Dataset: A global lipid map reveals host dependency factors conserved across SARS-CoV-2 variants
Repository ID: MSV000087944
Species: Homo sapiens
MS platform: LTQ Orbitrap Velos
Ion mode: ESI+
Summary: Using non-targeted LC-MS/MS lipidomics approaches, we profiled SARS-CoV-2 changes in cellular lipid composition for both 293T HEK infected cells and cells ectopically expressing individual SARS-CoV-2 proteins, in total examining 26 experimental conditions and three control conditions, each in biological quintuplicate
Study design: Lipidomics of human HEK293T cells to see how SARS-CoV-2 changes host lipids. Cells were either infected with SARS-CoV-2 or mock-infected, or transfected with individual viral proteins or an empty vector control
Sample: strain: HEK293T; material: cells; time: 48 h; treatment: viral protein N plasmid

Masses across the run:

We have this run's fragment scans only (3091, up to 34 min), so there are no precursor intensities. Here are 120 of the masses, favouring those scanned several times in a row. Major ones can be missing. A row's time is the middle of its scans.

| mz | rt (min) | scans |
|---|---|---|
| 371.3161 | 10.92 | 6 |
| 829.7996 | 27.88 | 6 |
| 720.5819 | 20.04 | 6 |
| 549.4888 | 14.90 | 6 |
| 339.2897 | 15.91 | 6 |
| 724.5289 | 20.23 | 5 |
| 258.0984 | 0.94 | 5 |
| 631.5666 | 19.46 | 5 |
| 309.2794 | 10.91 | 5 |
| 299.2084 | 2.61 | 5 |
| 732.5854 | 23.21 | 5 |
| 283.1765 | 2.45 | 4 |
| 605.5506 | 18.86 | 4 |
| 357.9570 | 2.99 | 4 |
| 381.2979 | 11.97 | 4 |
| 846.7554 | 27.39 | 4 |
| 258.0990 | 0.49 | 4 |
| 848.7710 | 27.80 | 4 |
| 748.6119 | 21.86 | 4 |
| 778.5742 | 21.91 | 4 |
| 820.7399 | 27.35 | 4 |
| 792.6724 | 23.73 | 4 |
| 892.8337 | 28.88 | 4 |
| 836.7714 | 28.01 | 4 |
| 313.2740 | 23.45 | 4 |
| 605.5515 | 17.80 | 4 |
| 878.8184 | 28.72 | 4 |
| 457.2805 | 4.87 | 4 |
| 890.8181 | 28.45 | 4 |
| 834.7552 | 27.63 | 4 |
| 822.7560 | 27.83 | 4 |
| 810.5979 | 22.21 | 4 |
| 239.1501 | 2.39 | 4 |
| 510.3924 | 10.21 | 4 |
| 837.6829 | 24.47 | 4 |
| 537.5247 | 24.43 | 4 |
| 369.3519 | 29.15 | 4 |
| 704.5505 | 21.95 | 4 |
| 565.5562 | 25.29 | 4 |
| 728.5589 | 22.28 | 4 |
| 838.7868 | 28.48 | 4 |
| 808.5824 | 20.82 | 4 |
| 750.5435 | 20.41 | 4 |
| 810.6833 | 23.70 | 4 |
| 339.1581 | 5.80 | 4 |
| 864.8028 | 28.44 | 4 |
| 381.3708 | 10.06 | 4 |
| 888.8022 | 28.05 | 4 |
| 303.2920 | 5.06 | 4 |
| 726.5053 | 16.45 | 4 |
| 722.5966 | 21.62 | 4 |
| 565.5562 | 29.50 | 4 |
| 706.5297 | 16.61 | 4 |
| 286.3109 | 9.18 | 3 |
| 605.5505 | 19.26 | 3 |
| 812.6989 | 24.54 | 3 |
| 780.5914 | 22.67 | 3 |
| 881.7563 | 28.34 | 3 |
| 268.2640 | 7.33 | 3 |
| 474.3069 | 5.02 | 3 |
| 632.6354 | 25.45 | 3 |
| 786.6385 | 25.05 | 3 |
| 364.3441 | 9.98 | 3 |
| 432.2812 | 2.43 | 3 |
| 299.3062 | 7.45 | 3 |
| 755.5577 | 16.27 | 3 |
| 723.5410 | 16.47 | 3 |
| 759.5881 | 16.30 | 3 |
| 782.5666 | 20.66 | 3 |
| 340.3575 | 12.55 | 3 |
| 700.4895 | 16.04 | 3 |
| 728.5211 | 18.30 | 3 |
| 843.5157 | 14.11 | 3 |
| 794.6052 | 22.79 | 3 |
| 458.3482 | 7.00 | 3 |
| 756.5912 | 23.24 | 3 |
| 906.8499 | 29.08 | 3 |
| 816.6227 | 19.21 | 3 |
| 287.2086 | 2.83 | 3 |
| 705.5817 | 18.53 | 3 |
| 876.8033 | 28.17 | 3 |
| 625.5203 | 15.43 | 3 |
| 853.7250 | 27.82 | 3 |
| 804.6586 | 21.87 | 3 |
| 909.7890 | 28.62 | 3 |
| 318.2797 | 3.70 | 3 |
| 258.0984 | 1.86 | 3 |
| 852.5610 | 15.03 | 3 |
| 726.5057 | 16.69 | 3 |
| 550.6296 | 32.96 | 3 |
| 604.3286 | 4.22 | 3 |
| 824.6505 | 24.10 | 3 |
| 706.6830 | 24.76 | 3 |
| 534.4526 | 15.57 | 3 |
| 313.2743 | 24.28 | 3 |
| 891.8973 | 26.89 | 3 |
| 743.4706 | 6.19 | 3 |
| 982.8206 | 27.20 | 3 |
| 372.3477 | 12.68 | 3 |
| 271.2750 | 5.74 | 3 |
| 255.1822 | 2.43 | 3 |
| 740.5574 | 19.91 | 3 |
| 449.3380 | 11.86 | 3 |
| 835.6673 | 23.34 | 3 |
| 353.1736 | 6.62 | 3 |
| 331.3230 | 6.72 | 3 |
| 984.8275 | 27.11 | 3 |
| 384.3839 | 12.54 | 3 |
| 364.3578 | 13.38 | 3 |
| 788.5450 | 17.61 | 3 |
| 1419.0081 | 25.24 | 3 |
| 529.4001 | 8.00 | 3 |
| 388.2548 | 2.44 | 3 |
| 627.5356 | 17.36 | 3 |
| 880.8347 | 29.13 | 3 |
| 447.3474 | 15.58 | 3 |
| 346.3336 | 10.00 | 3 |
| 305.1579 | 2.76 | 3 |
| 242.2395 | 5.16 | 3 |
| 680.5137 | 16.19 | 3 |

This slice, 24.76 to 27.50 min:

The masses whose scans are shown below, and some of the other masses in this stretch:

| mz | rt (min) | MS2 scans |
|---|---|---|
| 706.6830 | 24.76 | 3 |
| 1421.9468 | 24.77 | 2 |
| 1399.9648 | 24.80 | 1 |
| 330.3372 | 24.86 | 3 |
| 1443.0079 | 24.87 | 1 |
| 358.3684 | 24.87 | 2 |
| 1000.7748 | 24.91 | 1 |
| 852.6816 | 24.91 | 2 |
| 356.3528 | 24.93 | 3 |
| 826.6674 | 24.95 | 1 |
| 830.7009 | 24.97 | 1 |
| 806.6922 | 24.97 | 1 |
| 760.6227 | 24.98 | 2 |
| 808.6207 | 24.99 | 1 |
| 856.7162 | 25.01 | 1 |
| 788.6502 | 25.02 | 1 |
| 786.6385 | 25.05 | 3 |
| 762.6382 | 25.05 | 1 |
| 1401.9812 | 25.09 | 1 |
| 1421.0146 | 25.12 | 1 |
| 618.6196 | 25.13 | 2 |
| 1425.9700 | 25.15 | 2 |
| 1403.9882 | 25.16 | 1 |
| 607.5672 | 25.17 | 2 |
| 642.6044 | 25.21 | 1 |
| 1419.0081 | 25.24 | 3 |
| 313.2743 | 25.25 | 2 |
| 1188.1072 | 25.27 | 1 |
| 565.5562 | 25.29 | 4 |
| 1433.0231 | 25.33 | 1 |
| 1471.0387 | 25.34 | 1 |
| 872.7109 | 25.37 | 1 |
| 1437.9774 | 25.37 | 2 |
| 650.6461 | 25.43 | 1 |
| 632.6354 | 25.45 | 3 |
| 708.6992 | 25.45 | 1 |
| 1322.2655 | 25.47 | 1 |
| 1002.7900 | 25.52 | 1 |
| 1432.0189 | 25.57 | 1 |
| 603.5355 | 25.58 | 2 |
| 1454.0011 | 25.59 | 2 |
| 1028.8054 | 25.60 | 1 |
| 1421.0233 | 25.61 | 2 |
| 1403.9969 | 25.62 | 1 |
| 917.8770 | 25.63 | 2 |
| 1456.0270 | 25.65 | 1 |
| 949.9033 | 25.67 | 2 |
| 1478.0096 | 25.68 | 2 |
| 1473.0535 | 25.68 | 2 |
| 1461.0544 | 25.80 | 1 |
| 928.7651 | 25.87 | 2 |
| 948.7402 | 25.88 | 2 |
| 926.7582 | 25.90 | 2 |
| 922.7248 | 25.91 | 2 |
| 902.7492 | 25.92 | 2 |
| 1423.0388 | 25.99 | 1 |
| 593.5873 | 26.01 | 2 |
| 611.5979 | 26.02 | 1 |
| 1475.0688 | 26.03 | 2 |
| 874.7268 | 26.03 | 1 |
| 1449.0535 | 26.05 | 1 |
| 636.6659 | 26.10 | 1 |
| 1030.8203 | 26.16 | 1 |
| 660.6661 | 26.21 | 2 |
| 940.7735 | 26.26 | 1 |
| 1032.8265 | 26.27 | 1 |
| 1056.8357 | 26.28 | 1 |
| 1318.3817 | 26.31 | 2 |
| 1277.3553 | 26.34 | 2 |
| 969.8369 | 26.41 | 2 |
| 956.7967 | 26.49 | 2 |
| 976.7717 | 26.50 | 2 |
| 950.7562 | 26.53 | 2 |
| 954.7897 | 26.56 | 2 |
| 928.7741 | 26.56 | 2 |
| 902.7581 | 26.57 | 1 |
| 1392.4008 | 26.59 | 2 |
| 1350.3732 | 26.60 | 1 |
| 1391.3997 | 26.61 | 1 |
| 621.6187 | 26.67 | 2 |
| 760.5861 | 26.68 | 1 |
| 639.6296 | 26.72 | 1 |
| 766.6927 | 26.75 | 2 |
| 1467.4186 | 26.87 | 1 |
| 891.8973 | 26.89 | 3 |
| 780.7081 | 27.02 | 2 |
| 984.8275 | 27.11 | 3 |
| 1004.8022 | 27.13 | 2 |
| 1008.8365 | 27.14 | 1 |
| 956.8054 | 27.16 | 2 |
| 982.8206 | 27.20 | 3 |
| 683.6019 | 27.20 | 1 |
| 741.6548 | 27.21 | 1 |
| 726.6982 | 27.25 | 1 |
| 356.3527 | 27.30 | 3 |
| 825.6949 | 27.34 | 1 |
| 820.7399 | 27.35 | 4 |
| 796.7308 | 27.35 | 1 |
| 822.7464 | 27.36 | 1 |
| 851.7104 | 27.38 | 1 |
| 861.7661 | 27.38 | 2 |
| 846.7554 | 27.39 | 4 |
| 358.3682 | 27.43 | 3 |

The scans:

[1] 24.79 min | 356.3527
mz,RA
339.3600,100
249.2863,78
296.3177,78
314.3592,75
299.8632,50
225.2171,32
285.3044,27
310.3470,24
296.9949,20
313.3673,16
Losses from the precursor: CH2O2 to 310.3470. Tentative composition C22H46NO2+. Some main peaks are unassigned, so the spectrum may be mixed.

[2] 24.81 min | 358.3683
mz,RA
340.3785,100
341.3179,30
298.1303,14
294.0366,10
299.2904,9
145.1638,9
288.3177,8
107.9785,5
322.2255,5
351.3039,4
Tentative composition C22H48NO2+.

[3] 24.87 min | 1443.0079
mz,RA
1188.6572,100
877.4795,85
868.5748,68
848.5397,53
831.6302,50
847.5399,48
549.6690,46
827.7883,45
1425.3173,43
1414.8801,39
Tentative composition C79H146NO17P2+. Some main peaks are unassigned, so the spectrum may be mixed.

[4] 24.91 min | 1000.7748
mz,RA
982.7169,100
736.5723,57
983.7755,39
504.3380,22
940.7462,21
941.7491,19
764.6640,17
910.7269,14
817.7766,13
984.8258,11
Tentative composition C60H107NO8P+. A better scan would help confirm this.

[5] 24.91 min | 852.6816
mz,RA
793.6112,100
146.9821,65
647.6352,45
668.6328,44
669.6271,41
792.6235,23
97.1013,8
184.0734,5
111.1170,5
Ion C48H96NNaO7P+, likely [M+Na]+ of C48H96NO7P; structure open.

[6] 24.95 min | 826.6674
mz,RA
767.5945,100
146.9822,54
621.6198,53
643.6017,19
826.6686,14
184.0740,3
Losses from the precursor: C3H9N to 767.5945. Ion C46H94NNaO7P+, likely [M+Na]+ of C46H94NO7P; structure open. Class: Glycerophospholipids.

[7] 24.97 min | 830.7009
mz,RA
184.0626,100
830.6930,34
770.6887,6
Elutes with scan 5, and together they fit one molecule, C48H96NO7P, as [M+Na]+ there and [M+H]+ here. The ion is then C48H97NO7P+.

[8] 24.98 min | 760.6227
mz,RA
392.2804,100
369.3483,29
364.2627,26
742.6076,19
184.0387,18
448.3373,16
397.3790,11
Tentative composition C43H87NO7P+. A better scan would help confirm this.

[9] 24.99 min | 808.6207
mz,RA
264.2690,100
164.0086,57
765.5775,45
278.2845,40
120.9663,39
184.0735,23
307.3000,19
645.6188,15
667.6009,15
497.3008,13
Losses from the precursor: C2H8NO4P to 667.6009. Tentative composition C47H87NO7P+. A better scan would help confirm this.

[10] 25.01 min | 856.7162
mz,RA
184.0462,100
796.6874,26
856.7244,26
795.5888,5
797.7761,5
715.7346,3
Tentative composition C50H99NO7P+. A better scan would help confirm this.

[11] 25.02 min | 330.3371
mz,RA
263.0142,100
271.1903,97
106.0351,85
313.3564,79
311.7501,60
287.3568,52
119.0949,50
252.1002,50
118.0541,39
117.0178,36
Tentative composition C20H44NO2+. Some main peaks are unassigned, so the spectrum may be mixed.

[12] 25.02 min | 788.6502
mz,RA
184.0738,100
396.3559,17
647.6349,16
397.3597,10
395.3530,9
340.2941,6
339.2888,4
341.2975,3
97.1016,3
Assigned product ions: 647.6349 C43H83O3+, 184.0738 C5H15NO4P+. Level 4: C45H91NO7P+.

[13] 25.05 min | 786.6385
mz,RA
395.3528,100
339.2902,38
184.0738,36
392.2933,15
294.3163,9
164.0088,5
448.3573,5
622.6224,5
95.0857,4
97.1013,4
Fragment formulas: 395.3528 C25H47O3+, 392.2933 C20H43NO4P+, 339.2902 C21H39O3+, 184.0738 C5H15NO4P+. A weak lead: PE O-40:2, C45H88NO7P, [M+H]+.

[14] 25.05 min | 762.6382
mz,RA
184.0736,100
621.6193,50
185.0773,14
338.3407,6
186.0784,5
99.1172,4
Composition C43H89NO7P+; not identified further. Class: Glycerophospholipids.

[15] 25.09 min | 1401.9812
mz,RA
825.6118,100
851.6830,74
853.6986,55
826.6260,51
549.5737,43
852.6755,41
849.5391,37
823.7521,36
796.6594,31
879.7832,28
Tentative composition C77H143O17P2+. Another ion of the same compound would help confirm this. Some main peaks are unassigned, so the spectrum may be mixed.

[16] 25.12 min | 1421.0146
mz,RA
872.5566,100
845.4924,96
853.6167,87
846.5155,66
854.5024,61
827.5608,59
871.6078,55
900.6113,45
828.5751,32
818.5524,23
Tentative composition C77H146NO17P2+. The selected precursor is its M+2 isotope peak.

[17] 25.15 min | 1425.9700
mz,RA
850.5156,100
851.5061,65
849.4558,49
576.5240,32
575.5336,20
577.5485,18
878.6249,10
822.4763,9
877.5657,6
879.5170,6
Tentative composition C77H142NaO17P2+. The selected precursor is its M+2 isotope peak.

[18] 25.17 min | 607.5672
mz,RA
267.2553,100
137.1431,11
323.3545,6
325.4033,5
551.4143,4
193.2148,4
Composition C39H75O4+; not identified further. A better scan would help confirm this. Some main peaks are unassigned, so the spectrum may be mixed.

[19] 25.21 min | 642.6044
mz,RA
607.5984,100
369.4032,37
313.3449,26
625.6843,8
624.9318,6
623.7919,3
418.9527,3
Tentative composition C39H80NO5+. Some main peaks are unassigned, so the spectrum may be mixed.

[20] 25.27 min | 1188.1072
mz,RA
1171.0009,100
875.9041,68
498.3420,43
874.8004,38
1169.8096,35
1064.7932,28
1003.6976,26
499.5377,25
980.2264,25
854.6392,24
Tentative composition C74H148NaO8+. Another ion of the same compound would help confirm this.

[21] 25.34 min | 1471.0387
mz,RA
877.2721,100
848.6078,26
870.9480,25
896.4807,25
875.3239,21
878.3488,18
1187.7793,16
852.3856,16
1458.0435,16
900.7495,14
Tentative composition C81H150NO17P2+. Some main peaks are unassigned, so the spectrum may be mixed.

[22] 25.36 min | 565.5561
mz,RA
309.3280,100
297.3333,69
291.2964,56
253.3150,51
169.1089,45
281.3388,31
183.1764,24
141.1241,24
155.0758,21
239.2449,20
By mass alone: 169.1089 C7H13N4O+. No formula scored well. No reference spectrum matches.

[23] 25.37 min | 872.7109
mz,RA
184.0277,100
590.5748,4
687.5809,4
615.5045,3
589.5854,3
Composition C50H99NO8P+; not identified further. Class: Glycerophospholipids. A better scan would help confirm this.

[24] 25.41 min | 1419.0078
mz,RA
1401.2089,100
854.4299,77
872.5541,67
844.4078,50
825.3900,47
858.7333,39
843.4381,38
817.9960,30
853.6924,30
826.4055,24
Tentative composition C77H146NO17P2+. Some main peaks are unassigned, so the spectrum may be mixed.

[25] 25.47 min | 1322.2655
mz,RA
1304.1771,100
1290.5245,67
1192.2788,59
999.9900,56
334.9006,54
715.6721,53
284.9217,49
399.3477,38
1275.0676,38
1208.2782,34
Composition C84H166N2NaO6+; not identified further. Another ion of the same compound would help confirm this.

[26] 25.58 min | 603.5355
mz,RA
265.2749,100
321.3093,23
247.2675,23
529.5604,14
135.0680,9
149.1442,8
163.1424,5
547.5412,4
Tentative composition C39H71O4+. Some main peaks are unassigned, so the spectrum may be mixed.

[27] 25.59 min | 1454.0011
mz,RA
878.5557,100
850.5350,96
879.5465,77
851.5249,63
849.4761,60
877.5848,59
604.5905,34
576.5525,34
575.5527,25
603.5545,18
Tentative composition C79H146NaO17P2+. The selected precursor is its M+2 isotope peak.

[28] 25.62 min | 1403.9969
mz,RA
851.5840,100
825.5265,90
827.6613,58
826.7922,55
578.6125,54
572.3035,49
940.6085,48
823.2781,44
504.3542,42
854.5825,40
Tentative composition C77H145O17P2+. Another ion of the same compound would help confirm this. Some main peaks are unassigned, so the spectrum may be mixed.

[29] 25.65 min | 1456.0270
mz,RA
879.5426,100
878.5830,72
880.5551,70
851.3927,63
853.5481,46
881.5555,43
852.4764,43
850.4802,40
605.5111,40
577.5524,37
Tentative composition C81H149O17P2+. Another ion of the same compound would help confirm this. Some main peaks are unassigned, so the spectrum may be mixed.

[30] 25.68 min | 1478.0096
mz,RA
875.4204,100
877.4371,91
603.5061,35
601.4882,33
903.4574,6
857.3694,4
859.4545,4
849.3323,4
Tentative composition C81H148NaO17P2+. A better scan would help confirm this. Some main peaks are unassigned, so the spectrum may be mixed.

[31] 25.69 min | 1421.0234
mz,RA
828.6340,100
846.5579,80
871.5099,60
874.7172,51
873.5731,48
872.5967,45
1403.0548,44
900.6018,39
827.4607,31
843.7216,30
Tentative composition C77H148NO17P2+. A better scan would help confirm this. Some main peaks are unassigned, so the spectrum may be mixed.

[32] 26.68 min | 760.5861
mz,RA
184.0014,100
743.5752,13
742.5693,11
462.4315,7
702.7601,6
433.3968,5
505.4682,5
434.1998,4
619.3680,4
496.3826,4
Assigned product ions: 462.4315 C30H56NO2+, 184.0014 C3H7NO6P+. Composition C42H83NO8P+; not identified further. Class: Glycerophospholipids.

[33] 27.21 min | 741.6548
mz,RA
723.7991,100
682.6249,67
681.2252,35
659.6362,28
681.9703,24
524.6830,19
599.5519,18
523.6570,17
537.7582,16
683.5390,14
Tentative composition C44H89N2O4S+. Another ion of the same compound would help confirm this.

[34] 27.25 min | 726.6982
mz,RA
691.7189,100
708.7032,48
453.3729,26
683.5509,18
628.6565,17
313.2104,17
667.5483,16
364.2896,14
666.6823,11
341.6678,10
Tentative composition C45H92NO5+. A better scan would help confirm this. Some main peaks are unassigned, so the spectrum may be mixed.

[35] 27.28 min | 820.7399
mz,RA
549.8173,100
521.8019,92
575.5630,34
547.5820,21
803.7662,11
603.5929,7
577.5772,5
Tentative composition C51H98NO6+. A better scan would help confirm this. Some main peaks are unassigned, so the spectrum may be mixed.

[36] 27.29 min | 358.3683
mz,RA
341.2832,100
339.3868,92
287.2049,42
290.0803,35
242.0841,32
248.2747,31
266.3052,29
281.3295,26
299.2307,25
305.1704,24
Tentative composition C22H48NO2+.

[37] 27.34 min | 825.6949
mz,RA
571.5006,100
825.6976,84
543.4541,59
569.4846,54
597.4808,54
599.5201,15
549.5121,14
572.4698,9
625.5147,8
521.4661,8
Composition C51H94NaO6+; not identified further. A better scan would help confirm this.

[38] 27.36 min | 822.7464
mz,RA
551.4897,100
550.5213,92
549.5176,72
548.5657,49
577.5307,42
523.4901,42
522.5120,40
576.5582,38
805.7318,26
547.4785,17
Composition C51H98NO6+; not identified further. The selected precursor is its M+2 isotope peak.

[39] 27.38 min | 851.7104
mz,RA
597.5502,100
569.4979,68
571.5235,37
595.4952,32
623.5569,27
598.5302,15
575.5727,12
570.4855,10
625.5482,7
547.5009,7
Composition C53H96NaO6+; not identified further. A better scan would help confirm this.

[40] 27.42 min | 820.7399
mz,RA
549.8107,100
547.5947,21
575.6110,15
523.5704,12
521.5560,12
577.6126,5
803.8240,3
Tentative composition C51H98NO6+. A better scan would help confirm this. Some main peaks are unassigned, so the spectrum may be mixed.

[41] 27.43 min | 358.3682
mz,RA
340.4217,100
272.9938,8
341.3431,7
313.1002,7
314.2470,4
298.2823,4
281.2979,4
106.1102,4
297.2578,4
Composition C22H48NO2+; not identified further.

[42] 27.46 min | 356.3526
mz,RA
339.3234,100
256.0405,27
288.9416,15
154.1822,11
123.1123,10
Composition C22H46NO2+; not identified further.

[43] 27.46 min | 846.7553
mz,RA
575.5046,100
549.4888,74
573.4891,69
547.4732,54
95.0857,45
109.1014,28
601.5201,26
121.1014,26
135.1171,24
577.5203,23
Level 3: TG 50:3 | C53H96O6 | [M+NH4]+. Only the total of carbons and double bonds is known.

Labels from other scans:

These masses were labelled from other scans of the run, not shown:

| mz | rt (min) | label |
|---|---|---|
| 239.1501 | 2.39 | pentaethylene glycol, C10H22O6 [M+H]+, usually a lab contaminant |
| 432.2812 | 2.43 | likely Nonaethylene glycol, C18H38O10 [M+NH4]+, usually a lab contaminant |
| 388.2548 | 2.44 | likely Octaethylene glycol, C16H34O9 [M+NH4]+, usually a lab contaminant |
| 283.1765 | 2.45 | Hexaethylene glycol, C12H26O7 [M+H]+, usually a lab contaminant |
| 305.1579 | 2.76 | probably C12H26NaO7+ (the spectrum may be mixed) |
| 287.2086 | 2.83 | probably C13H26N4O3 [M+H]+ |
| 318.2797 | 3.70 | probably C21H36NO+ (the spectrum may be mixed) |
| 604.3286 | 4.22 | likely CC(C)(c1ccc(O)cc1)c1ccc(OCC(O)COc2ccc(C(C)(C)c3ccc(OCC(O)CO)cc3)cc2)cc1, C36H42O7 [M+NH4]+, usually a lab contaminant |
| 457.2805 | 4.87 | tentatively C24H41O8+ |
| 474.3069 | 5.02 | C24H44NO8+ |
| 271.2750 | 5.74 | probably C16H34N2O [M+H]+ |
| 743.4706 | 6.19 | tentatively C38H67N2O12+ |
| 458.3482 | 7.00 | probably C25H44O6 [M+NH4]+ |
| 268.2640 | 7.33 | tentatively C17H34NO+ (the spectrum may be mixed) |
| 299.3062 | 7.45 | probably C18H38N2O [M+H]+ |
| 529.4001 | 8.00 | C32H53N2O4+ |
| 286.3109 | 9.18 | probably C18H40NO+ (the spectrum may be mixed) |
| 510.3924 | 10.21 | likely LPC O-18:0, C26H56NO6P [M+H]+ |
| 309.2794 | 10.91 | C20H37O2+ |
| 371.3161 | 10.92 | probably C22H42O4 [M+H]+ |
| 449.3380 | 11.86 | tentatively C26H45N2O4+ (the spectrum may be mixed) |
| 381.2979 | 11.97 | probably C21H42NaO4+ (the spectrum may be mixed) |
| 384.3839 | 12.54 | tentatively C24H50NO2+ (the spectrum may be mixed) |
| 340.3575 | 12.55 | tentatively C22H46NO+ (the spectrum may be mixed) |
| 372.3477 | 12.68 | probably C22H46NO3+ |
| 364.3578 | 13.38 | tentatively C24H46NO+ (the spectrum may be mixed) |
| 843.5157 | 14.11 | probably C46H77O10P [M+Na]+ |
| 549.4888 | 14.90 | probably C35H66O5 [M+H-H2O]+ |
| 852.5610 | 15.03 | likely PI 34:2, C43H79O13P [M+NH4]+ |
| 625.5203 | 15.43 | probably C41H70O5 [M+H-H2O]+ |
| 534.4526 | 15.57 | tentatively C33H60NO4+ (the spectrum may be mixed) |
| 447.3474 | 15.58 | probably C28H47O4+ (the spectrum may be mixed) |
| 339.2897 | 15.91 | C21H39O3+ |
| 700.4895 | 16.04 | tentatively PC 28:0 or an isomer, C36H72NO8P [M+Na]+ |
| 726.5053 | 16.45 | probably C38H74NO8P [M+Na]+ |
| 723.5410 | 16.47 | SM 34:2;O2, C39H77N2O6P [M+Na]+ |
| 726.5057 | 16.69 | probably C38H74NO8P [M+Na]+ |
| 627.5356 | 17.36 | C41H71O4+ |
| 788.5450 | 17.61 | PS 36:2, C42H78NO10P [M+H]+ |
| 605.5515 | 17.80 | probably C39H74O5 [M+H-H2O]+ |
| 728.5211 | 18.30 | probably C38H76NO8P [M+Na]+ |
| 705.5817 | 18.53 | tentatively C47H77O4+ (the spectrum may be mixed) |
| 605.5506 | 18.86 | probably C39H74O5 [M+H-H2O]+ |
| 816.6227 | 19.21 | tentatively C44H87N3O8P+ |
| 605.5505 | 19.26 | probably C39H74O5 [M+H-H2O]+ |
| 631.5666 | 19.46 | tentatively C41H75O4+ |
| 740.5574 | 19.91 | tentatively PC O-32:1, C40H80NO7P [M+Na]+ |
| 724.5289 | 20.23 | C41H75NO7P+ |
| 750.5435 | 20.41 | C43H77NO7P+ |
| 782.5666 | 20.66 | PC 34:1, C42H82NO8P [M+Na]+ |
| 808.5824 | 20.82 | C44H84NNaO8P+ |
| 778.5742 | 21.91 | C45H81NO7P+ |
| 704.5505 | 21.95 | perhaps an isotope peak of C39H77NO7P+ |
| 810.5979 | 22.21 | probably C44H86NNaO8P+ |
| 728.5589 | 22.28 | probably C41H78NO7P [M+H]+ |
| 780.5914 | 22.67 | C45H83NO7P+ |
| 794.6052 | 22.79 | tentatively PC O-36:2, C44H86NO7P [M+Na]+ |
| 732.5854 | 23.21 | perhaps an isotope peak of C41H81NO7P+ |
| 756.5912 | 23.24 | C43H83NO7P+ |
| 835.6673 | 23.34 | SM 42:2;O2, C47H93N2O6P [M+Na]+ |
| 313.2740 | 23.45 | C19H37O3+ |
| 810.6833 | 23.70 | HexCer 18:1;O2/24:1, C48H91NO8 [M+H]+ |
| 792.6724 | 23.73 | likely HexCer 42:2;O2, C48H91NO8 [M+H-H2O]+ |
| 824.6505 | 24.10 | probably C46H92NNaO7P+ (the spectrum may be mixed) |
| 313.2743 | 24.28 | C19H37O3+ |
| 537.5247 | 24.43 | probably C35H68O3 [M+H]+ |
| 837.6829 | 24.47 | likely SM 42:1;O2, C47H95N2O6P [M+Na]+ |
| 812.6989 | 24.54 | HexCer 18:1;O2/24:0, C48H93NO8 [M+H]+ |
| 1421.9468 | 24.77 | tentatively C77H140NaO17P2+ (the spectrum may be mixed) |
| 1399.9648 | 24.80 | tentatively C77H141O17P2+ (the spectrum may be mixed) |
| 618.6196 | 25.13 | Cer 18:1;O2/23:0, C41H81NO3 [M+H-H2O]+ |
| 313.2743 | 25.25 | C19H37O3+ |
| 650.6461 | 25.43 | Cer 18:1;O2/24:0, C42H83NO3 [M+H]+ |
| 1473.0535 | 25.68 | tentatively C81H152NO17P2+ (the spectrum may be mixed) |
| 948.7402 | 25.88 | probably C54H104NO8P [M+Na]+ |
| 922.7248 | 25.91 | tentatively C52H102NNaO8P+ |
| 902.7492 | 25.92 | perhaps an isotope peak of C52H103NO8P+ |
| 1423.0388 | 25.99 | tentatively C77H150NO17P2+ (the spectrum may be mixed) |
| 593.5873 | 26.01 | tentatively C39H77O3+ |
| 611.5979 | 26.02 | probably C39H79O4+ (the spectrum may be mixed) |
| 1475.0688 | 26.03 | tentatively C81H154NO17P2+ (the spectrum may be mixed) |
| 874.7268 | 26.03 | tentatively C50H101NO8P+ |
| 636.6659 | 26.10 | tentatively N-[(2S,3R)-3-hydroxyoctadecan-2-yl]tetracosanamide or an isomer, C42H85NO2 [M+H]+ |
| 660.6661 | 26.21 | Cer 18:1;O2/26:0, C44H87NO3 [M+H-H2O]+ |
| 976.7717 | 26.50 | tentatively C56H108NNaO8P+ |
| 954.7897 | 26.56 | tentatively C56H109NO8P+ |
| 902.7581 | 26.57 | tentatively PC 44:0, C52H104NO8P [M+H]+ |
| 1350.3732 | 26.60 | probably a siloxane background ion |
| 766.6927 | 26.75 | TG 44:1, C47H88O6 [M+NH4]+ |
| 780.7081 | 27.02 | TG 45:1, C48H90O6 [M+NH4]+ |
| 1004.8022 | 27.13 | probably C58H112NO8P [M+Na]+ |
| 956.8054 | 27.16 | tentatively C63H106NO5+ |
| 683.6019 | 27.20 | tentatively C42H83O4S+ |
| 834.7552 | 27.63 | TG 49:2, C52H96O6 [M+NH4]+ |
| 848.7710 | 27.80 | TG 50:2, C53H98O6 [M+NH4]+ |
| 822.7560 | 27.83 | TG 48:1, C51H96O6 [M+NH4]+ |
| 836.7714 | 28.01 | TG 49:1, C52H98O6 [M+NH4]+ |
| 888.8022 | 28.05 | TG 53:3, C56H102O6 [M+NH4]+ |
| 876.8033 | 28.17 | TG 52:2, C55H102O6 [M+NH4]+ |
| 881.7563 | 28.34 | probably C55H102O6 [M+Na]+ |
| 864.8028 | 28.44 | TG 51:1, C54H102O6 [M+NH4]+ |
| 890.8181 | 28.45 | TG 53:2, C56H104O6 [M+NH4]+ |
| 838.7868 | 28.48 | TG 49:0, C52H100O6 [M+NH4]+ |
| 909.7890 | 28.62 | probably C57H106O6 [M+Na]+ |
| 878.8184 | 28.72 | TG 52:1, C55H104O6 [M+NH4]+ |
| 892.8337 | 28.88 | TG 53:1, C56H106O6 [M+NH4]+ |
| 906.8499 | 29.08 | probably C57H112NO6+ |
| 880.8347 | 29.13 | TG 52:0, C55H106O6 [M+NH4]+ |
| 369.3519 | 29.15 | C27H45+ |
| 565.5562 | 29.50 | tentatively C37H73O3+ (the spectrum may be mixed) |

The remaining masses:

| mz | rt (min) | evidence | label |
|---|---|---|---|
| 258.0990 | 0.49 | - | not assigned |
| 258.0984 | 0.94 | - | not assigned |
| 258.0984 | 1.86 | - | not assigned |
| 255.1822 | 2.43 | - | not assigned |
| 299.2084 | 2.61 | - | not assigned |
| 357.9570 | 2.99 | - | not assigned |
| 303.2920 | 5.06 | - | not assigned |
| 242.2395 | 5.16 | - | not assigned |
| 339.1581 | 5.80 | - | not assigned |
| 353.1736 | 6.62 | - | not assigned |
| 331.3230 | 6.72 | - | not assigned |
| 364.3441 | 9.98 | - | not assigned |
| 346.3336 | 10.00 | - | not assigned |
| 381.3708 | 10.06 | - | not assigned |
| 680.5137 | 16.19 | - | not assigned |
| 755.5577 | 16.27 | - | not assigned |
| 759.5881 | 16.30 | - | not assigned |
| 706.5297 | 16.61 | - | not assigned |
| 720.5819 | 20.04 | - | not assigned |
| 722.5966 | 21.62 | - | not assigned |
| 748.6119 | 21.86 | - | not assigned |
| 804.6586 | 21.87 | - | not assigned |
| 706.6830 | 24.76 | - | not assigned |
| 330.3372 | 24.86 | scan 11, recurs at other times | tentatively C20H44NO2+ (the spectrum may be mixed) (perhaps background, or a peak's tail) |
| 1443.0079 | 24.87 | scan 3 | tentatively C79H146NO17P2+ (the spectrum may be mixed) |
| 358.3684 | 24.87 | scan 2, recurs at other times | tentatively C22H48NO2+ (perhaps background, or a peak's tail) |
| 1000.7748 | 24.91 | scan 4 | tentatively C60H107NO8P+ |
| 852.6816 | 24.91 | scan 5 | probably C48H96NO7P [M+Na]+ |
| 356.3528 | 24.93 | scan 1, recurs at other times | tentatively C22H46NO2+ (the spectrum may be mixed) (perhaps background, or a peak's tail) |
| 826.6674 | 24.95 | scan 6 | probably C46H94NO7P [M+Na]+ |
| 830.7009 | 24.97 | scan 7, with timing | probably [M+H]+ of the molecule that gives 852.6816 (C48H96NO7P) |
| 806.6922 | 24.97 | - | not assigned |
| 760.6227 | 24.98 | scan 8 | tentatively C43H87NO7P+ |
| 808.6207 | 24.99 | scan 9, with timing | tentatively C47H87NO7P+, though it may just be [M+Na]+ of the molecule that gives 786.6385 (tentatively PE O-40:2) |
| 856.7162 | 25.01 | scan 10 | tentatively C50H99NO7P+ |
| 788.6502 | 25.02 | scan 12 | C45H91NO7P+ |
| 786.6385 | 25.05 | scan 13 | tentatively PE O-40:2, C45H88NO7P [M+H]+ |
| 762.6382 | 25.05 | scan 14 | C43H89NO7P+ |
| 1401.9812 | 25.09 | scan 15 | tentatively C77H143O17P2+ (the spectrum may be mixed) |
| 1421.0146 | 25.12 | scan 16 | perhaps an isotope peak of C77H146NO17P2+ |
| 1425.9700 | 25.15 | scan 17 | perhaps an isotope peak of C77H142NaO17P2+ |
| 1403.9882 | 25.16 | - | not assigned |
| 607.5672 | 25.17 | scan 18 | probably C39H75O4+ (the spectrum may be mixed) |
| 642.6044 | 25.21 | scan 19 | tentatively C39H80NO5+ (the spectrum may be mixed) |
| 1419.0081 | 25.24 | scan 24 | tentatively C77H146NO17P2+ (the spectrum may be mixed) |
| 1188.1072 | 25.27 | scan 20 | tentatively C74H148NaO8+ |
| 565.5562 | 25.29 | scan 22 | not assigned |
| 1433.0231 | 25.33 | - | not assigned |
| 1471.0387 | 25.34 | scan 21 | tentatively C81H150NO17P2+ (the spectrum may be mixed) |
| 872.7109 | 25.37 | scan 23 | probably C50H99NO8P+ |
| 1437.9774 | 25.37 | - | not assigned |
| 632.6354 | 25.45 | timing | probably [M+H-H2O]+ of the molecule that gives 650.6461 (Cer 18:1;O2/24:0) |
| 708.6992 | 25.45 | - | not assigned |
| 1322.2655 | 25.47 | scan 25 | probably C84H166N2NaO6+ |
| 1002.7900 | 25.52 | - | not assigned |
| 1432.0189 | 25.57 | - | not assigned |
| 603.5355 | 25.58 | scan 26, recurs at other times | tentatively C39H71O4+ (the spectrum may be mixed) (perhaps background, or a peak's tail) |
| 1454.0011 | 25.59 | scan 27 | perhaps an isotope peak of C79H146NaO17P2+ |
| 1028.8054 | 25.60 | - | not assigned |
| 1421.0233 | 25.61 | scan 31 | tentatively C77H148NO17P2+ (the spectrum may be mixed) |
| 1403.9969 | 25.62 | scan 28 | tentatively C77H145O17P2+ (the spectrum may be mixed) |
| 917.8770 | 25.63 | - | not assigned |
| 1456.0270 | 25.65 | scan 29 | tentatively C81H149O17P2+ (the spectrum may be mixed) |
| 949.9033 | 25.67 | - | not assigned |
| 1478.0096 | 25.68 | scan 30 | tentatively C81H148NaO17P2+ (the spectrum may be mixed) |
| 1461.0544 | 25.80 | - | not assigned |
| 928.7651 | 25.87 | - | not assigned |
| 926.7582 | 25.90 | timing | probably [M+H]+ of the molecule that gives 948.7402 (C54H104NO8P) |
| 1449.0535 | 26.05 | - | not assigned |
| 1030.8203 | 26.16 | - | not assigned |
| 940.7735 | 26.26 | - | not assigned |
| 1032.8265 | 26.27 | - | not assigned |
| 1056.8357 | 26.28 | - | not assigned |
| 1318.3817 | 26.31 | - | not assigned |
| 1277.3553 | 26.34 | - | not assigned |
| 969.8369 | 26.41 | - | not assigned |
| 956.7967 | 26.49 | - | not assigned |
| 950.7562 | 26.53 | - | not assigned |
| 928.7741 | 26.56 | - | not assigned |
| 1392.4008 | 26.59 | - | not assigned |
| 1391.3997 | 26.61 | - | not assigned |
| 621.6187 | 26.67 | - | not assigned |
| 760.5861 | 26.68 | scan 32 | C42H83NO8P+ |
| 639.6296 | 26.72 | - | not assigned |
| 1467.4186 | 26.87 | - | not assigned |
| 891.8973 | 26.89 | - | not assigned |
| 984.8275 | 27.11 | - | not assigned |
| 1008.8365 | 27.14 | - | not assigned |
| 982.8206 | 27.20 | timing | probably [M+H]+ of the molecule that gives 1004.8022 (C58H112NO8P) |
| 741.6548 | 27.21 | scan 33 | tentatively C44H89N2O4S+ |
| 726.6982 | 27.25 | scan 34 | tentatively C45H92NO5+ (the spectrum may be mixed) |
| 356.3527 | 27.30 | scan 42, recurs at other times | probably C22H46NO2+ (perhaps background, or a peak's tail) |
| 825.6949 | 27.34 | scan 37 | probably C51H94NaO6+ |
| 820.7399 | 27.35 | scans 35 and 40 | tentatively C51H98NO6+ (the spectrum may be mixed) |
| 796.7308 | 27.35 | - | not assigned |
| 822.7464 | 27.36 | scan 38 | perhaps an isotope peak of C51H98NO6+ |
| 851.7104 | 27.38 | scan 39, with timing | probably [M+Na]+ of the molecule that gives 846.7554 (TG 50:3) |
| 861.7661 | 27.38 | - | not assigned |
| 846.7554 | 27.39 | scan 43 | TG 50:3, C53H96O6 [M+NH4]+ |
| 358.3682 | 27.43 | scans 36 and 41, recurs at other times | tentatively C22H48NO2+ (perhaps background, or a peak's tail) |
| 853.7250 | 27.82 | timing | probably [M+Na]+ of the molecule that gives 848.7710 (TG 50:2) |
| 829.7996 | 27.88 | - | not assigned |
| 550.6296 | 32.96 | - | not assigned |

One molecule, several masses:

- At 24.91 min, 2 masses probably come from one molecule, C48H96NO7P: 852.6816 [M+Na]+ and 830.7009 [M+H]+.
- At 25.43 min, 2 masses probably come from one molecule, Cer 18:1;O2/24:0 (C42H83NO3): 650.6461 [M+H]+ and 632.6354 [M+H-H2O]+.
- At 25.88 min, 2 masses probably come from one molecule, C54H104NO8P: 948.7402 [M+Na]+ and 926.7582 [M+H]+.
- At 27.13 min, 2 masses probably come from one molecule, C58H112NO8P: 1004.8022 [M+Na]+ and 982.8206 [M+H]+.
- At 27.39 min, 2 masses probably come from one molecule, TG 50:3 (C53H96O6): 846.7554 [M+NH4]+ and 851.7104 [M+Na]+.
- At 27.80 min, 2 masses probably come from one molecule, TG 50:2 (C53H98O6): 848.7710 [M+NH4]+ and 853.7250 [M+Na]+.